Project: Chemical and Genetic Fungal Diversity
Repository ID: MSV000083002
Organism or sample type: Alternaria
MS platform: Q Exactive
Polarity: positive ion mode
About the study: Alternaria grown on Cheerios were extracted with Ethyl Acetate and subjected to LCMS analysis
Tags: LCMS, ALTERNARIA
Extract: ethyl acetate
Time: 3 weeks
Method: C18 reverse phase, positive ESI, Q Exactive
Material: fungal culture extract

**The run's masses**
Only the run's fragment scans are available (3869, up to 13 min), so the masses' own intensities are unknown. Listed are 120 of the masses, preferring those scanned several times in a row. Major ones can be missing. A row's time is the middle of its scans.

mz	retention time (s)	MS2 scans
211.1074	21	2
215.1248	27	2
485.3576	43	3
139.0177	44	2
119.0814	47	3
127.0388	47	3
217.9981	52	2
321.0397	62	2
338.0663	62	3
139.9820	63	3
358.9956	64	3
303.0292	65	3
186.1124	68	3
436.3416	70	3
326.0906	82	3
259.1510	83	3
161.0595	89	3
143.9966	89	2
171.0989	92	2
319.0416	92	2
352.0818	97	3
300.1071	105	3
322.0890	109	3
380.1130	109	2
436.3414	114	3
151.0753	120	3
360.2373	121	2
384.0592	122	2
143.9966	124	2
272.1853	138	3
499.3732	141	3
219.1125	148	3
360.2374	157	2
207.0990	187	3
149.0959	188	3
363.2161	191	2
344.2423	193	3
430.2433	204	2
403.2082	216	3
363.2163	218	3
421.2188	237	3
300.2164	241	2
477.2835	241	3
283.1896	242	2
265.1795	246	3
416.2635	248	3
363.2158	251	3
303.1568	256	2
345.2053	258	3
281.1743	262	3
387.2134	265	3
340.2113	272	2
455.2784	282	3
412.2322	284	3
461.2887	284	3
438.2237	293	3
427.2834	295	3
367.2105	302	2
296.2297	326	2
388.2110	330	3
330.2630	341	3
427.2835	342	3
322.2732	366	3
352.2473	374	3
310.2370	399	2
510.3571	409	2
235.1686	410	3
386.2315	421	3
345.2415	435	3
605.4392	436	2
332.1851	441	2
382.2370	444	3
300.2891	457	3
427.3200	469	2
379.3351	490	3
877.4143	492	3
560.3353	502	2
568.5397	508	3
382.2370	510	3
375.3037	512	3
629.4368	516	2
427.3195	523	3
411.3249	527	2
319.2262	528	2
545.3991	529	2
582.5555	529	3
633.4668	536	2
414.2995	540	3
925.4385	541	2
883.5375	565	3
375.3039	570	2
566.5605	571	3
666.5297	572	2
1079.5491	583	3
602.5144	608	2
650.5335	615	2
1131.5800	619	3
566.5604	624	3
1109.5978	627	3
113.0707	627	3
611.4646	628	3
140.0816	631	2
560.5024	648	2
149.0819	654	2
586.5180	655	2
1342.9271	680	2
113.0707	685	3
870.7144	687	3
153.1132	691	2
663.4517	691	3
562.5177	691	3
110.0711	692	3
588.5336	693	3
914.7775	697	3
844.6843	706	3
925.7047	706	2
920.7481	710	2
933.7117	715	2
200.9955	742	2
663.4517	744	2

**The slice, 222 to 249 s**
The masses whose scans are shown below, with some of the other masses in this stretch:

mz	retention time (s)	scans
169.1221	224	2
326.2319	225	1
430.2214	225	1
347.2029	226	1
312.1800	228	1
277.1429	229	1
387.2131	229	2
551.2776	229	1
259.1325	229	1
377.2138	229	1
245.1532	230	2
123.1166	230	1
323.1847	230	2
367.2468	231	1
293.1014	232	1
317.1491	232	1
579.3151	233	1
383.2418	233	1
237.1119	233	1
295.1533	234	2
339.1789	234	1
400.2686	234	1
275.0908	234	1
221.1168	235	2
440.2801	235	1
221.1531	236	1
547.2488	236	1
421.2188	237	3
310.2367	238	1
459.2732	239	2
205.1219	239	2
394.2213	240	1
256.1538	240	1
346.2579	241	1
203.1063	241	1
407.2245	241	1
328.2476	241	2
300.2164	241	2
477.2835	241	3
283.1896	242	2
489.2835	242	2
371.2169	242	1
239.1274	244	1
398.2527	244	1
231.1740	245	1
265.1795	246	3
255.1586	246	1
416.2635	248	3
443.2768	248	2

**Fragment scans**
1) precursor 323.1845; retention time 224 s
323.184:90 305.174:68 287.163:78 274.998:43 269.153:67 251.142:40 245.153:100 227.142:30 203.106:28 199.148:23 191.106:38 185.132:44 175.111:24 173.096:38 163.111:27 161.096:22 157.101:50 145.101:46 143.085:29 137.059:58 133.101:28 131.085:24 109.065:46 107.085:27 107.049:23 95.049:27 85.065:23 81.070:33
Ion formula C18H27O5+; adduct and structure open.
Annotated peaks:
- 323.184 precursor
- 305.174 C18H25O4+ (H2O lost)
- 287.163 C18H23O3+ (2 H2O lost)
- 269.153 C18H21O2+ (3 H2O lost)
- 251.142 C18H19O+
- 245.153 C16H21O2+ (C2H6O3 lost)
- 227.142 C16H19O+
- 203.106 C13H15O2+ (C5H12O3 lost)
- 199.148 C15H19+ (C3H8O5 lost)
- 191.106 C12H15O2+ (C6H12O3 lost)
- 185.132 C14H17+ (C4H10O5 lost)
- 175.111 C12H15O+ (C6H12O4 lost)
- 173.096 C12H13O+ (C6H14O4 lost)
- 163.111 C11H15O+ (C7H12O4 lost)
- 161.096 C11H13O+ (C7H14O4 lost)
- 157.101 C12H13+ (C6H14O5 lost)
- 145.101 C11H13+ (C7H14O5 lost)
- 143.085 C11H11+ (C7H16O5 lost)
- 137.059 C8H9O2+ (C10H18O3 lost)
- 133.101 C10H13+ (C8H14O5 lost)
- 131.085 C10H11+ (C8H16O5 lost)
- 109.065 C7H9O+
- 107.085 C8H11+
- 107.049 C7H7O+
- 95.049 C6H7O+
- 85.065 C5H9O+
- 81.070 C6H9+

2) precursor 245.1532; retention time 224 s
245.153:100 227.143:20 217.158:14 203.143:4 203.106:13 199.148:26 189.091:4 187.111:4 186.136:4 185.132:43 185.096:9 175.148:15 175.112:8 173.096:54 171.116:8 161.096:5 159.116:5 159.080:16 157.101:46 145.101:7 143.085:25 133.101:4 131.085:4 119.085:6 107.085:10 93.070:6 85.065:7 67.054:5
Ion formula C16H21O2+; adduct and structure open.
Annotated peaks:
- 245.153 precursor
- 227.143 C16H19O+ (H2O lost)
- 217.158 C15H21O+ (CO lost)
- 203.143 C14H19O+ (C2H2O lost)
- 203.106 C13H15O2+ (C3H6 lost)
- 199.148 C15H19+ (CH2O2 lost)
- 189.091 C12H13O2+ (C4H8 lost)
- 187.111 C13H15O+ (C3H6O lost)
- 185.132 C14H17+ (C2H4O2 lost)
- 185.096 C13H13O+ (C3H8O lost)
- 175.148 C13H19+ (C3H2O2 lost)
- 175.112 C12H15O+ (C4H6O lost)
- 173.096 C12H13O+ (C4H8O lost)
- 171.116 C13H15+ (C3H6O2 lost)
- 161.096 C11H13O+ (C5H8O lost)
- 159.116 C12H15+ (C4H6O2 lost)
- 159.080 C11H11O+ (C5H10O lost)
- 157.101 C12H13+ (C4H8O2 lost)
- 145.101 C11H13+ (C5H8O2 lost)
- 143.085 C11H11+ (C5H10O2 lost)
- 133.101 C10H13+ (C6H8O2 lost)
- 131.085 C10H11+ (C6H10O2 lost)
- 119.085 C9H11+ (C7H10O2 lost)
- 107.085 C8H11+ (C8H10O2 lost)
- 93.070 C7H9+ (C9H12O2 lost)
- 85.065 C5H9O+ (C11H12O lost)
- 67.054 C5H7+ (C11H14O2 lost)

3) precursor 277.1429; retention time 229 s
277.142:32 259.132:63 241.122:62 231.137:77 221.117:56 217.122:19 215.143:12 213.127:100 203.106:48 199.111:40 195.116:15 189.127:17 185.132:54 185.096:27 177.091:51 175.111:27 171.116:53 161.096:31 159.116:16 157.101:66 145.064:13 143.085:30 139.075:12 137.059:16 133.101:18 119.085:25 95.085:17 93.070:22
Ion formula C16H21O4+; adduct and structure open.
Annotated peaks:
- 277.142 precursor
- 259.132 C16H19O3+ (H2O lost)
- 241.122 C16H17O2+ (2 H2O lost)
- 231.137 C15H19O2+ (CH2O2 lost)
- 221.117 C13H17O3+ (C3H4O lost)
- 217.122 C14H17O2+ (C2H4O2 lost)
- 215.143 C15H19O+ (CH2O3 lost)
- 213.127 C15H17O+ (CH2O2 + H2O lost)
- 203.106 C13H15O2+ (C3H6O2 lost)
- 199.111 C14H15O+ (C2H6O3 lost)
- 195.116 C15H15+
- 189.127 C13H17O+ (C3H4O3 lost)
- 185.132 C14H17+ (C2H4O4 lost)
- 185.096 C13H13O+ (C3H8O3 lost)
- 177.091 C11H13O2+ (C5H8O2 lost)
- 175.111 C12H15O+ (C4H6O3 lost)
- 171.116 C13H15+ (C3H6O4 lost)
- 161.096 C11H13O+ (C5H8O3 lost)
- 159.116 C12H15+ (C4H6O4 lost)
- 157.101 C12H13+ (C4H8O4 lost)
- 145.064 C10H9O+ (C6H12O3 lost)
- 143.085 C11H11+ (C5H10O4 lost)
- 139.075 C8H11O2+ (C8H10O2 lost)
- 137.059 C8H9O2+ (C8H12O2 lost)
- 133.101 C10H13+ (C6H8O4 lost)
- 119.085 C9H11+ (C7H10O4 lost)
- 95.085 C7H11+ (C9H10O4 lost)
- 93.070 C7H9+ (C9H12O4 lost)

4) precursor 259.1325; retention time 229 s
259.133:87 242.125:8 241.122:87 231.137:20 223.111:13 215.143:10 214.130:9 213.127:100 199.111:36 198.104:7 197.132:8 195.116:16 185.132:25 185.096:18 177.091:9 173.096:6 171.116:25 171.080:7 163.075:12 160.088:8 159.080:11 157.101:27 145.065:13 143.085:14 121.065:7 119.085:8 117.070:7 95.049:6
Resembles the [M+H-2H2O]+ spectrum of artemisinin (CC1CCC2C(C)C(=O)OC3OC4(C)CCC1C32OO4, m/z 247.1329); the precursor differs by +C. That gives C16H19O3+. The link is tentative.
Annotated peaks:
- 259.133 precursor
- 241.122 C16H17O2+ (H2O lost)
- 231.137 C15H19O2+ (CO lost)
- 223.111 C16H15O+ (2 H2O lost)
- 215.143 C15H19O+ (CO2 lost)
- 213.127 C15H17O+ (CH2O2 lost)
- 199.111 C14H15O+ (C2H4O2 lost)
- 195.116 C15H15+ (CH2O2 + H2O lost)
- 185.132 C14H17+ (C2H2O3 lost)
- 185.096 C13H13O+ (C3H6O2 lost)
- 177.091 C11H13O2+ (C5H6O lost)
- 173.096 C12H13O+ (C4H6O2 lost)
- 171.116 C13H15+ (C3H4O3 lost)
- 171.080 C12H11O+ (C4H8O2 lost)
- 163.075 C10H11O2+ (C6H8O lost)
- 159.080 C11H11O+ (C5H8O2 lost)
- 157.101 C12H13+ (C4H6O3 lost)
- 145.065 C10H9O+ (C6H10O2 lost)
- 143.085 C11H11+ (C5H8O3 lost)
- 121.065 C8H9O+ (C8H10O2 lost)
- 119.085 C9H11+ (C7H8O3 lost)
- 117.070 C9H9+ (C7H10O3 lost)
- 95.049 C6H7O+ (C10H12O2 lost)

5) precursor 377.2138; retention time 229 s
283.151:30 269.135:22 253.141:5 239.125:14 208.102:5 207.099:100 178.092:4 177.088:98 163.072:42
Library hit: COCN(CO)c1nc(N(COC)COC)nc(N(COC)COC)n1; C14H28N6O6; [M+H]+.
Annotated peaks:
- 283.151 C11H19N6O3+
- 207.099 C8H11N6O+
- 177.088 C7H9N6+
- 163.072 C6H7N6+

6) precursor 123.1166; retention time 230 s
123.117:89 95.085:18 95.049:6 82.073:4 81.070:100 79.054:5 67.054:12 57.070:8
Ion formula C9H15+; adduct and structure open.
Annotated peaks:
- 123.117 precursor
- 95.085 C7H11+ (C2H4 lost)
- 81.070 C6H9+ (C3H6 lost)
- 79.054 C6H7+ (C3H8 lost)
- 67.054 C5H7+ (C4H8 lost)
- 57.070 C4H9+ (C5H6 lost)

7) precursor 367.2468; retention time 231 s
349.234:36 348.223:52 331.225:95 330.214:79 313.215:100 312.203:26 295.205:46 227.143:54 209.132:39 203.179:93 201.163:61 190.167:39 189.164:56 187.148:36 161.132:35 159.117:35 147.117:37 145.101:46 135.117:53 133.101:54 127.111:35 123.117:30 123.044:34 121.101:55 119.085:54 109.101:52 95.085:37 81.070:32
C21H35O5+; most likely C21H34O5 as [M+H]+. No structure assigned.
Annotated peaks:
- 331.225 C21H31O3+ (2 H2O lost)
- 313.215 C21H29O2+ (3 H2O lost)
- 295.205 C21H27O+
- 203.179 C15H23+ (C6H12O5 lost)
- 201.163 C15H21+ (C6H14O5 lost)
- 189.164 C14H21+ (C7H14O5 lost)
- 187.148 C14H19+ (C7H16O5 lost)
- 161.132 C12H17+
- 159.117 C12H15+
- 147.117 C11H15+
- 145.101 C11H13+
- 135.117 C10H15+
- 133.101 C10H13+
- 127.111 C8H15O+
- 123.117 C9H15+
- 123.044 C7H7O2+
- 119.085 C9H11+
- 109.101 C8H13+
- 95.085 C7H11+
- 81.070 C6H9+

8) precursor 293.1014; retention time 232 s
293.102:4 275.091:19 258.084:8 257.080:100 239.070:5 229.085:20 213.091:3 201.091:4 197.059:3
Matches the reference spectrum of Altenuene. Formula C15H16O6, ion [M+H]+, structure COc1cc(O)c2c(c1)C1=CC(O)C(O)CC1(C)OC2=O. No standard was run, so an isomer is possible. Compound class: Organoheterocyclic compounds / Benzopyrans.
Annotated peaks:
- 293.102 precursor
- 275.091 C15H15O5+ (H2O lost)
- 257.080 C15H13O4+ (2 H2O lost)
- 239.070 C15H11O3+ (3 H2O lost)
- 229.085 C14H13O3+ (CH2O2 + H2O lost)
- 213.091 C14H13O2+ (CH4O4 lost)
- 201.091 C13H13O2+ (C2H4O4 lost)

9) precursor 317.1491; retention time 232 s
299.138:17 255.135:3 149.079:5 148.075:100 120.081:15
Tentative composition C17H21N2O4+.
Annotated peaks:
- 299.138 C17H19N2O3+ (H2O lost)
- 148.075 C9H10NO+ (C8H11NO3 lost)
- 120.081 C8H10N+ (C9H11NO4 lost)

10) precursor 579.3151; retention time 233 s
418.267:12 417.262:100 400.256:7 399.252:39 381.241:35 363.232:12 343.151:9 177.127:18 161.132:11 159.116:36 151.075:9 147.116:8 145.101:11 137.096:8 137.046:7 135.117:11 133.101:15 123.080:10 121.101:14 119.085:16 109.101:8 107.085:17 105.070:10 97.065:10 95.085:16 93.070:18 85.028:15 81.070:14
C31H47O10+; most likely C31H46O10 as [M+H]+. No structure assigned.
Annotated peaks:
- 417.262 C25H37O5+ (C6H10O5 lost)
- 399.252 C25H35O4+ (C6H12O6 lost)
- 381.241 C25H33O3+ (C6H14O7 lost)
- 177.127 C12H17O+
- 161.132 C12H17+
- 159.116 C12H15+
- 151.075 C9H11O2+
- 147.116 C11H15+
- 145.101 C11H13+
- 137.096 C9H13O+
- 135.117 C10H15+
- 133.101 C10H13+
- 123.080 C8H11O+
- 119.085 C9H11+
- 109.101 C8H13+
- 107.085 C8H11+
- 105.070 C8H9+
- 97.065 C6H9O+
- 95.085 C7H11+
- 93.070 C7H9+
- 85.028 C4H5O2+
- 81.070 C6H9+

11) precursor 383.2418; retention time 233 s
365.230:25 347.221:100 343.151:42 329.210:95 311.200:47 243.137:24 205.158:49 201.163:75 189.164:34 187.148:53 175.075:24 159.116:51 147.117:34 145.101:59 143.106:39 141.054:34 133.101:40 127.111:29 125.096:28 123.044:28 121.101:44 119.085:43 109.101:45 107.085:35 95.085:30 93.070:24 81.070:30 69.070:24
Ion formula C21H35O6+; adduct and structure open. Likely class: Prenol lipids.
Annotated peaks:
- 347.221 C21H31O4+ (2 H2O lost)
- 329.210 C21H29O3+ (3 H2O lost)
- 311.200 C21H27O2+
- 205.158 C14H21O+ (C7H14O5 lost)
- 201.163 C15H21+ (C6H14O6 lost)
- 189.164 C14H21+ (C7H14O6 lost)
- 187.148 C14H19+ (C7H16O6 lost)
- 175.075 C11H11O2+
- 159.116 C12H15+
- 147.117 C11H15+
- 145.101 C11H13+
- 143.106 C8H15O2+
- 141.054 C7H9O3+
- 133.101 C10H13+
- 127.111 C8H15O+
- 125.096 C8H13O+
- 123.044 C7H7O2+
- 119.085 C9H11+
- 109.101 C8H13+
- 107.085 C8H11+
- 95.085 C7H11+
- 93.070 C7H9+
- 81.070 C6H9+
- 69.070 C5H9+

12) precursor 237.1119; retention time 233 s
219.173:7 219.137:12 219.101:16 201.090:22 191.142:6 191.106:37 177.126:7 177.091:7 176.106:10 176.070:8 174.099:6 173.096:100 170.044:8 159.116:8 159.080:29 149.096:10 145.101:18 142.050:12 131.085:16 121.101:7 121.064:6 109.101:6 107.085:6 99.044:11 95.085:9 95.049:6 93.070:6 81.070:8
Ion formula C13H17O4+; adduct and structure open.
Annotated peaks:
- 219.101 C13H15O3+ (H2O lost)
- 201.090 C13H13O2+ (2 H2O lost)
- 191.106 C12H15O2+ (CH2O2 lost)
- 177.091 C11H13O2+ (C2H4O2 lost)
- 173.096 C12H13O+ (CH2O2 + H2O lost)
- 159.116 C12H15+ (CH2O4 lost)
- 159.080 C11H11O+ (C2H6O3 lost)
- 149.096 C10H13O+ (C3H4O3 lost)
- 145.101 C11H13+ (C2H4O4 lost)
- 131.085 C10H11+ (C3H6O4 lost)
- 121.064 C8H9O+ (C5H8O3 lost)
- 109.101 C8H13+ (C5H4O4 lost)
- 107.085 C8H11+ (C5H6O4 lost)
- 99.044 C5H7O2+ (C8H10O2 lost)
- 95.085 C7H11+ (C6H6O4 lost)
- 95.049 C6H7O+ (C7H10O3 lost)
- 93.070 C7H9+ (C6H8O4 lost)
- 81.070 C6H9+ (C7H8O4 lost)

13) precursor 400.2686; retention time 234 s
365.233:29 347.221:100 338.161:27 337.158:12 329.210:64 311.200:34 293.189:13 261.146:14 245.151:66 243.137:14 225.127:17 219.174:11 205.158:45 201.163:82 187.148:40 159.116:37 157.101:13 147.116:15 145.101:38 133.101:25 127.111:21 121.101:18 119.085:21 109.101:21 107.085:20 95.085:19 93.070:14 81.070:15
C21H38NO6+; most likely C21H34O6 as [M+NH4]+. No structure assigned.
Annotated peaks:
- 365.233 C21H33O5+ (H2O + NH3 lost)
- 347.221 C21H31O4+ (2 H2O + NH3 lost)
- 329.210 C21H29O3+
- 311.200 C21H27O2+
- 219.174 C15H23O+ (C6H15NO5 lost)
- 205.158 C14H21O+ (C7H17NO5 lost)
- 201.163 C15H21+
- 187.148 C14H19+
- 159.116 C12H15+
- 157.101 C12H13+
- 147.116 C11H15+
- 145.101 C11H13+
- 133.101 C10H13+
- 127.111 C8H15O+
- 119.085 C9H11+
- 109.101 C8H13+
- 107.085 C8H11+
- 95.085 C7H11+
- 93.070 C7H9+
- 81.070 C6H9+

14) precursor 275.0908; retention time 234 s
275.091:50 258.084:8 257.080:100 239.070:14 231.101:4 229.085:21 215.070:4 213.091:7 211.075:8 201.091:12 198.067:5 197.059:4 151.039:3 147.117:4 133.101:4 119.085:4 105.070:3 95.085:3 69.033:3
Appears at about the same time as scan 8, and together they fit one molecule, C15H16O6, as [M+H]+ there and [M+H-H2O]+ here. The ion is then C15H15O5+.
Annotated peaks:
- 275.091 precursor
- 257.080 C15H13O4+ (H2O lost)
- 239.070 C15H11O3+ (2 H2O lost)
- 231.101 C14H15O3+ (CO2 lost)
- 229.085 C14H13O3+ (CH2O2 lost)
- 213.091 C14H13O2+ (CH2O3 lost)
- 211.075 C14H11O2+ (CH2O2 + H2O lost)
- 201.091 C13H13O2+ (C2H2O3 lost)

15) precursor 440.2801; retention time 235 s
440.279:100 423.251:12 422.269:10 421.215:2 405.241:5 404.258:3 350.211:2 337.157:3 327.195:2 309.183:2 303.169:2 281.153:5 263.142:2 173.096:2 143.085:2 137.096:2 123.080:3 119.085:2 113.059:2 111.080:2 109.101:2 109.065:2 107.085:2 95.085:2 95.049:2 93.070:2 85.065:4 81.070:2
Tentative composition C27H38NO4+.
Annotated peaks:
- 440.279 precursor
- 423.251 C27H35O4+ (NH3 lost)
- 422.269 C27H36NO3+ (H2O lost)
- 405.241 C27H33O3+ (H2O + NH3 lost)
- 404.258 C27H34NO2+ (2 H2O lost)
- 350.211 C23H28NO2+ (C4H10O2 lost)
- 327.195 C21H27O3+ (C6H11NO lost)
- 309.183 C21H25O2+ (C6H13NO2 lost)
- 281.153 C19H21O2+ (C8H17NO2 lost)
- 263.142 C19H19O+ (C8H19NO3 lost)
- 173.096 C12H13O+
- 143.085 C11H11+
- 137.096 C9H13O+
- 123.080 C8H11O+
- 119.085 C9H11+
- 113.059 C6H9O2+
- 111.080 C7H11O+
- 109.101 C8H13+
- 109.065 C7H9O+
- 107.085 C8H11+
- 95.085 C7H11+
- 95.049 C6H7O+
- 93.070 C7H9+
- 85.065 C5H9O+
- 81.070 C6H9+

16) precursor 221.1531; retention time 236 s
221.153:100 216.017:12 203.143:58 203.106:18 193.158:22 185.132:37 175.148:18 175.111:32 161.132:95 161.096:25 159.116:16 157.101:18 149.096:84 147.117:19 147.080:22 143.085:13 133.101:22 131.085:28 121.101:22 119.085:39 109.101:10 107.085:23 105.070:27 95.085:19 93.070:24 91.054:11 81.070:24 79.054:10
Ion formula C14H21O2+; adduct and structure open.
Annotated peaks:
- 221.153 precursor
- 203.143 C14H19O+ (H2O lost)
- 193.158 C13H21O+ (CO lost)
- 185.132 C14H17+ (2 H2O lost)
- 175.148 C13H19+ (CH2O2 lost)
- 175.111 C12H15O+ (C2H6O lost)
- 161.132 C12H17+ (C2H4O2 lost)
- 161.096 C11H13O+ (C3H8O lost)
- 159.116 C12H15+ (C2H6O2 lost)
- 157.101 C12H13+
- 149.096 C10H13O+ (C4H8O lost)
- 147.117 C11H15+ (C3H6O2 lost)
- 147.080 C10H11O+ (C4H10O lost)
- 143.085 C11H11+
- 133.101 C10H13+ (C4H8O2 lost)
- 131.085 C10H11+ (C4H10O2 lost)
- 119.085 C9H11+ (C5H10O2 lost)
- 109.101 C8H13+ (C6H8O2 lost)
- 107.085 C8H11+ (C6H10O2 lost)
- 105.070 C8H9+ (C6H12O2 lost)
- 95.085 C7H11+ (C7H10O2 lost)
- 93.070 C7H9+ (C7H12O2 lost)
- 91.054 C7H7+ (C7H14O2 lost)
- 81.070 C6H9+ (C8H12O2 lost)
- 79.054 C6H7+ (C8H14O2 lost)

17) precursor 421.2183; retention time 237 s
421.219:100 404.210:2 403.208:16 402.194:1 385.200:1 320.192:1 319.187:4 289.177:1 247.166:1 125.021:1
C21H34NaO7+; most likely C21H34O7 as [M+Na]+. No structure assigned.
Annotated peaks:
- 421.219 precursor
- 403.208 C21H32NaO6+ (H2O lost)
- 319.187 C17H28NaO4+ (C4H6O3 lost)
- 289.177 C16H26NaO3+ (C5H8O4 lost)
- 247.166 C14H24NaO2+ (C7H10O5 lost)

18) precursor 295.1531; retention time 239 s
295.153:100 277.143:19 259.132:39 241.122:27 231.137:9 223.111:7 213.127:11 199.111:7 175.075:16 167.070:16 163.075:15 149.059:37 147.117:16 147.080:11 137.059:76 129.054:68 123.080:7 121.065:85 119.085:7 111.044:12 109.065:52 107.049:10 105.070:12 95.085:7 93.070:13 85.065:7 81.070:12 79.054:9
C16H23O5+; most likely C16H22O5 as [M+H]+. No structure assigned.
Annotated peaks:
- 295.153 precursor
- 277.143 C16H21O4+ (H2O lost)
- 259.132 C16H19O3+ (2 H2O lost)
- 241.122 C16H17O2+ (3 H2O lost)
- 231.137 C15H19O2+ (CH2O2 + H2O lost)
- 223.111 C16H15O+
- 213.127 C15H17O+
- 199.111 C14H15O+
- 175.075 C11H11O2+ (C5H12O3 lost)
- 167.070 C9H11O3+ (C7H12O2 lost)
- 163.075 C10H11O2+ (C6H12O3 lost)
- 149.059 C9H9O2+ (C7H14O3 lost)
- 147.117 C11H15+ (C5H8O5 lost)
- 147.080 C10H11O+ (C6H12O4 lost)
- 137.059 C8H9O2+ (C8H14O3 lost)
- 129.054 C6H9O3+ (C10H14O2 lost)
- 123.080 C8H11O+ (C8H12O4 lost)
- 121.065 C8H9O+ (C8H14O4 lost)
- 119.085 C9H11+ (C7H12O5 lost)
- 111.044 C6H7O2+ (C10H16O3 lost)
- 109.065 C7H9O+ (C9H14O4 lost)
- 107.049 C7H7O+ (C9H16O4 lost)
- 105.070 C8H9+ (C8H14O5 lost)
- 95.085 C7H11+
- 93.070 C7H9+
- 85.065 C5H9O+
- 81.070 C6H9+
- 79.054 C6H7+

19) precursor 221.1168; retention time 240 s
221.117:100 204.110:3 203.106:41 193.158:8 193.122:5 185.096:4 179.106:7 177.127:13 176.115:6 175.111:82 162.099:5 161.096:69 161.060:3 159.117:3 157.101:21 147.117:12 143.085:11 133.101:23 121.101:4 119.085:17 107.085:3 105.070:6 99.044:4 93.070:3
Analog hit: Terrecyclic Acid | C=C1C(=O)CC2C3CCC(C(=O)O)C12CC3(C)C | [M+H]+ | delta -28.0313 | -C2H4. Likely C13H16O3, observed as [M+H]+. Treat the relationship as a lead only.
Annotated peaks:
- 221.117 precursor
- 203.106 C13H15O2+ (H2O lost)
- 193.122 C12H17O2+ (CO lost)
- 185.096 C13H13O+ (2 H2O lost)
- 179.106 C11H15O2+ (C2H2O lost)
- 177.127 C12H17O+ (CO2 lost)
- 175.111 C12H15O+ (CH2O2 lost)
- 161.096 C11H13O+ (C2H4O2 lost)
- 159.117 C12H15+ (CH2O3 lost)
- 157.101 C12H13+ (CH2O2 + H2O lost)
- 147.117 C11H15+ (C2H2O3 lost)
- 143.085 C11H11+ (C2H6O3 lost)
- 133.101 C10H13+ (C3H4O3 lost)
- 119.085 C9H11+ (C4H6O3 lost)
- 107.085 C8H11+ (C5H6O3 lost)
- 105.070 C8H9+ (C5H8O3 lost)
- 93.070 C7H9+ (C6H8O3 lost)

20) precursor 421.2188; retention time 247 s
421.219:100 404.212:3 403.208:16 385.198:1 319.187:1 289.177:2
C21H34NaO7+; most likely C21H34O7 as [M+Na]+. No structure assigned.
Annotated peaks:
- 421.219 precursor
- 403.208 C21H32NaO6+ (H2O lost)
- 319.187 C17H28NaO4+ (C4H6O3 lost)
- 289.177 C16H26NaO3+ (C5H8O4 lost)

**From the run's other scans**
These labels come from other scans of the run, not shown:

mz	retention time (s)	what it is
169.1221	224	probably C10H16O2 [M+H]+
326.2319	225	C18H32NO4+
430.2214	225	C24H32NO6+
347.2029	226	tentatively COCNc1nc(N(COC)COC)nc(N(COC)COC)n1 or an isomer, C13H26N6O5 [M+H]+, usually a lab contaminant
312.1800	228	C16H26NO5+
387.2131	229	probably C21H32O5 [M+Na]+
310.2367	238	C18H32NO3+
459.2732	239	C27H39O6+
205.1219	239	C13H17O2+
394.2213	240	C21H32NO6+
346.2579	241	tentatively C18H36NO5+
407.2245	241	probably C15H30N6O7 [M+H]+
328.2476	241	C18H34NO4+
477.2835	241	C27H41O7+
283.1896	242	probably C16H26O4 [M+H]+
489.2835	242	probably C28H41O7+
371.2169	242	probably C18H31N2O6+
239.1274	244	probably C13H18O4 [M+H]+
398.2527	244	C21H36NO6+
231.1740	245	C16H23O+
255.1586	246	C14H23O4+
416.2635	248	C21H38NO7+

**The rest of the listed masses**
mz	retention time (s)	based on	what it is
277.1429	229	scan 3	C16H21O4+
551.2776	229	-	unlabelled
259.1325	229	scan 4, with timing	probably [M+H-2H2O]+ of the molecule that gives 295.1533 (C16H22O5)
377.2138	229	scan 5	putatively COCN(CO)c1nc(N(COC)COC)nc(N(COC)COC)n1, C14H28N6O6 [M+H]+, usually a lab contaminant
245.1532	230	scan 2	C16H21O2+
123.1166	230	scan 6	C9H15+
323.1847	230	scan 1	C18H27O5+
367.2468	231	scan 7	probably C21H34O5 [M+H]+
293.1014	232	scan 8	putatively Altenuene, C15H16O6 [M+H]+
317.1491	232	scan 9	tentatively C17H21N2O4+
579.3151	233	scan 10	probably C31H46O10 [M+H]+
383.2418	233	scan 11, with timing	probably [M+H]+ of the molecule that gives 400.2686 (C21H34O6)
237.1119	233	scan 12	C13H17O4+
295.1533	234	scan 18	probably C16H22O5 [M+H]+
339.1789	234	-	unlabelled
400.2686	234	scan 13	probably C21H34O6 [M+NH4]+
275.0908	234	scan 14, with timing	probably [M+H-H2O]+ of the molecule that gives 293.1014 (putatively Altenuene)
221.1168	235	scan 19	probably C13H16O3 [M+H]+
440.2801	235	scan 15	tentatively C27H38NO4+
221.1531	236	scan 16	C14H21O2+
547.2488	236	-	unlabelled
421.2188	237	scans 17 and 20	probably C21H34O7 [M+Na]+
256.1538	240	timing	probably [M+NH4]+ of the molecule that gives 239.1274 (C13H18O4)
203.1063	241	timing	probably [M+H-2H2O]+ of the molecule that gives 239.1274 (C13H18O4)
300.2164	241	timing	probably [M+NH4]+ of the molecule that gives 283.1896 (C16H26O4)
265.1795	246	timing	probably [M+H-H2O]+ of the molecule that gives 283.1896 (C16H26O4)
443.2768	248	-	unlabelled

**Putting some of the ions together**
- At 232 s, 2 masses probably come from one molecule, putatively Altenuene (C15H16O6): 293.1014 [M+H]+ and 275.0908 [M+H-H2O]+.
- At 234 s, 2 masses probably come from one molecule, C16H22O5: 295.1533 [M+H]+ and 259.1325 [M+H-2H2O]+.
- At 234 s, 2 masses probably come from one molecule, C21H34O6: 400.2686 [M+NH4]+ and 383.2418 [M+H]+.
- At 242 s, 3 masses probably come from one molecule, C16H26O4: 283.1896 [M+H]+, 300.2164 [M+NH4]+ and 265.1795 [M+H-H2O]+.
- At 244 s, 3 masses probably come from one molecule, C13H18O4: 239.1274 [M+H]+, 256.1538 [M+NH4]+ and 203.1063 [M+H-2H2O]+.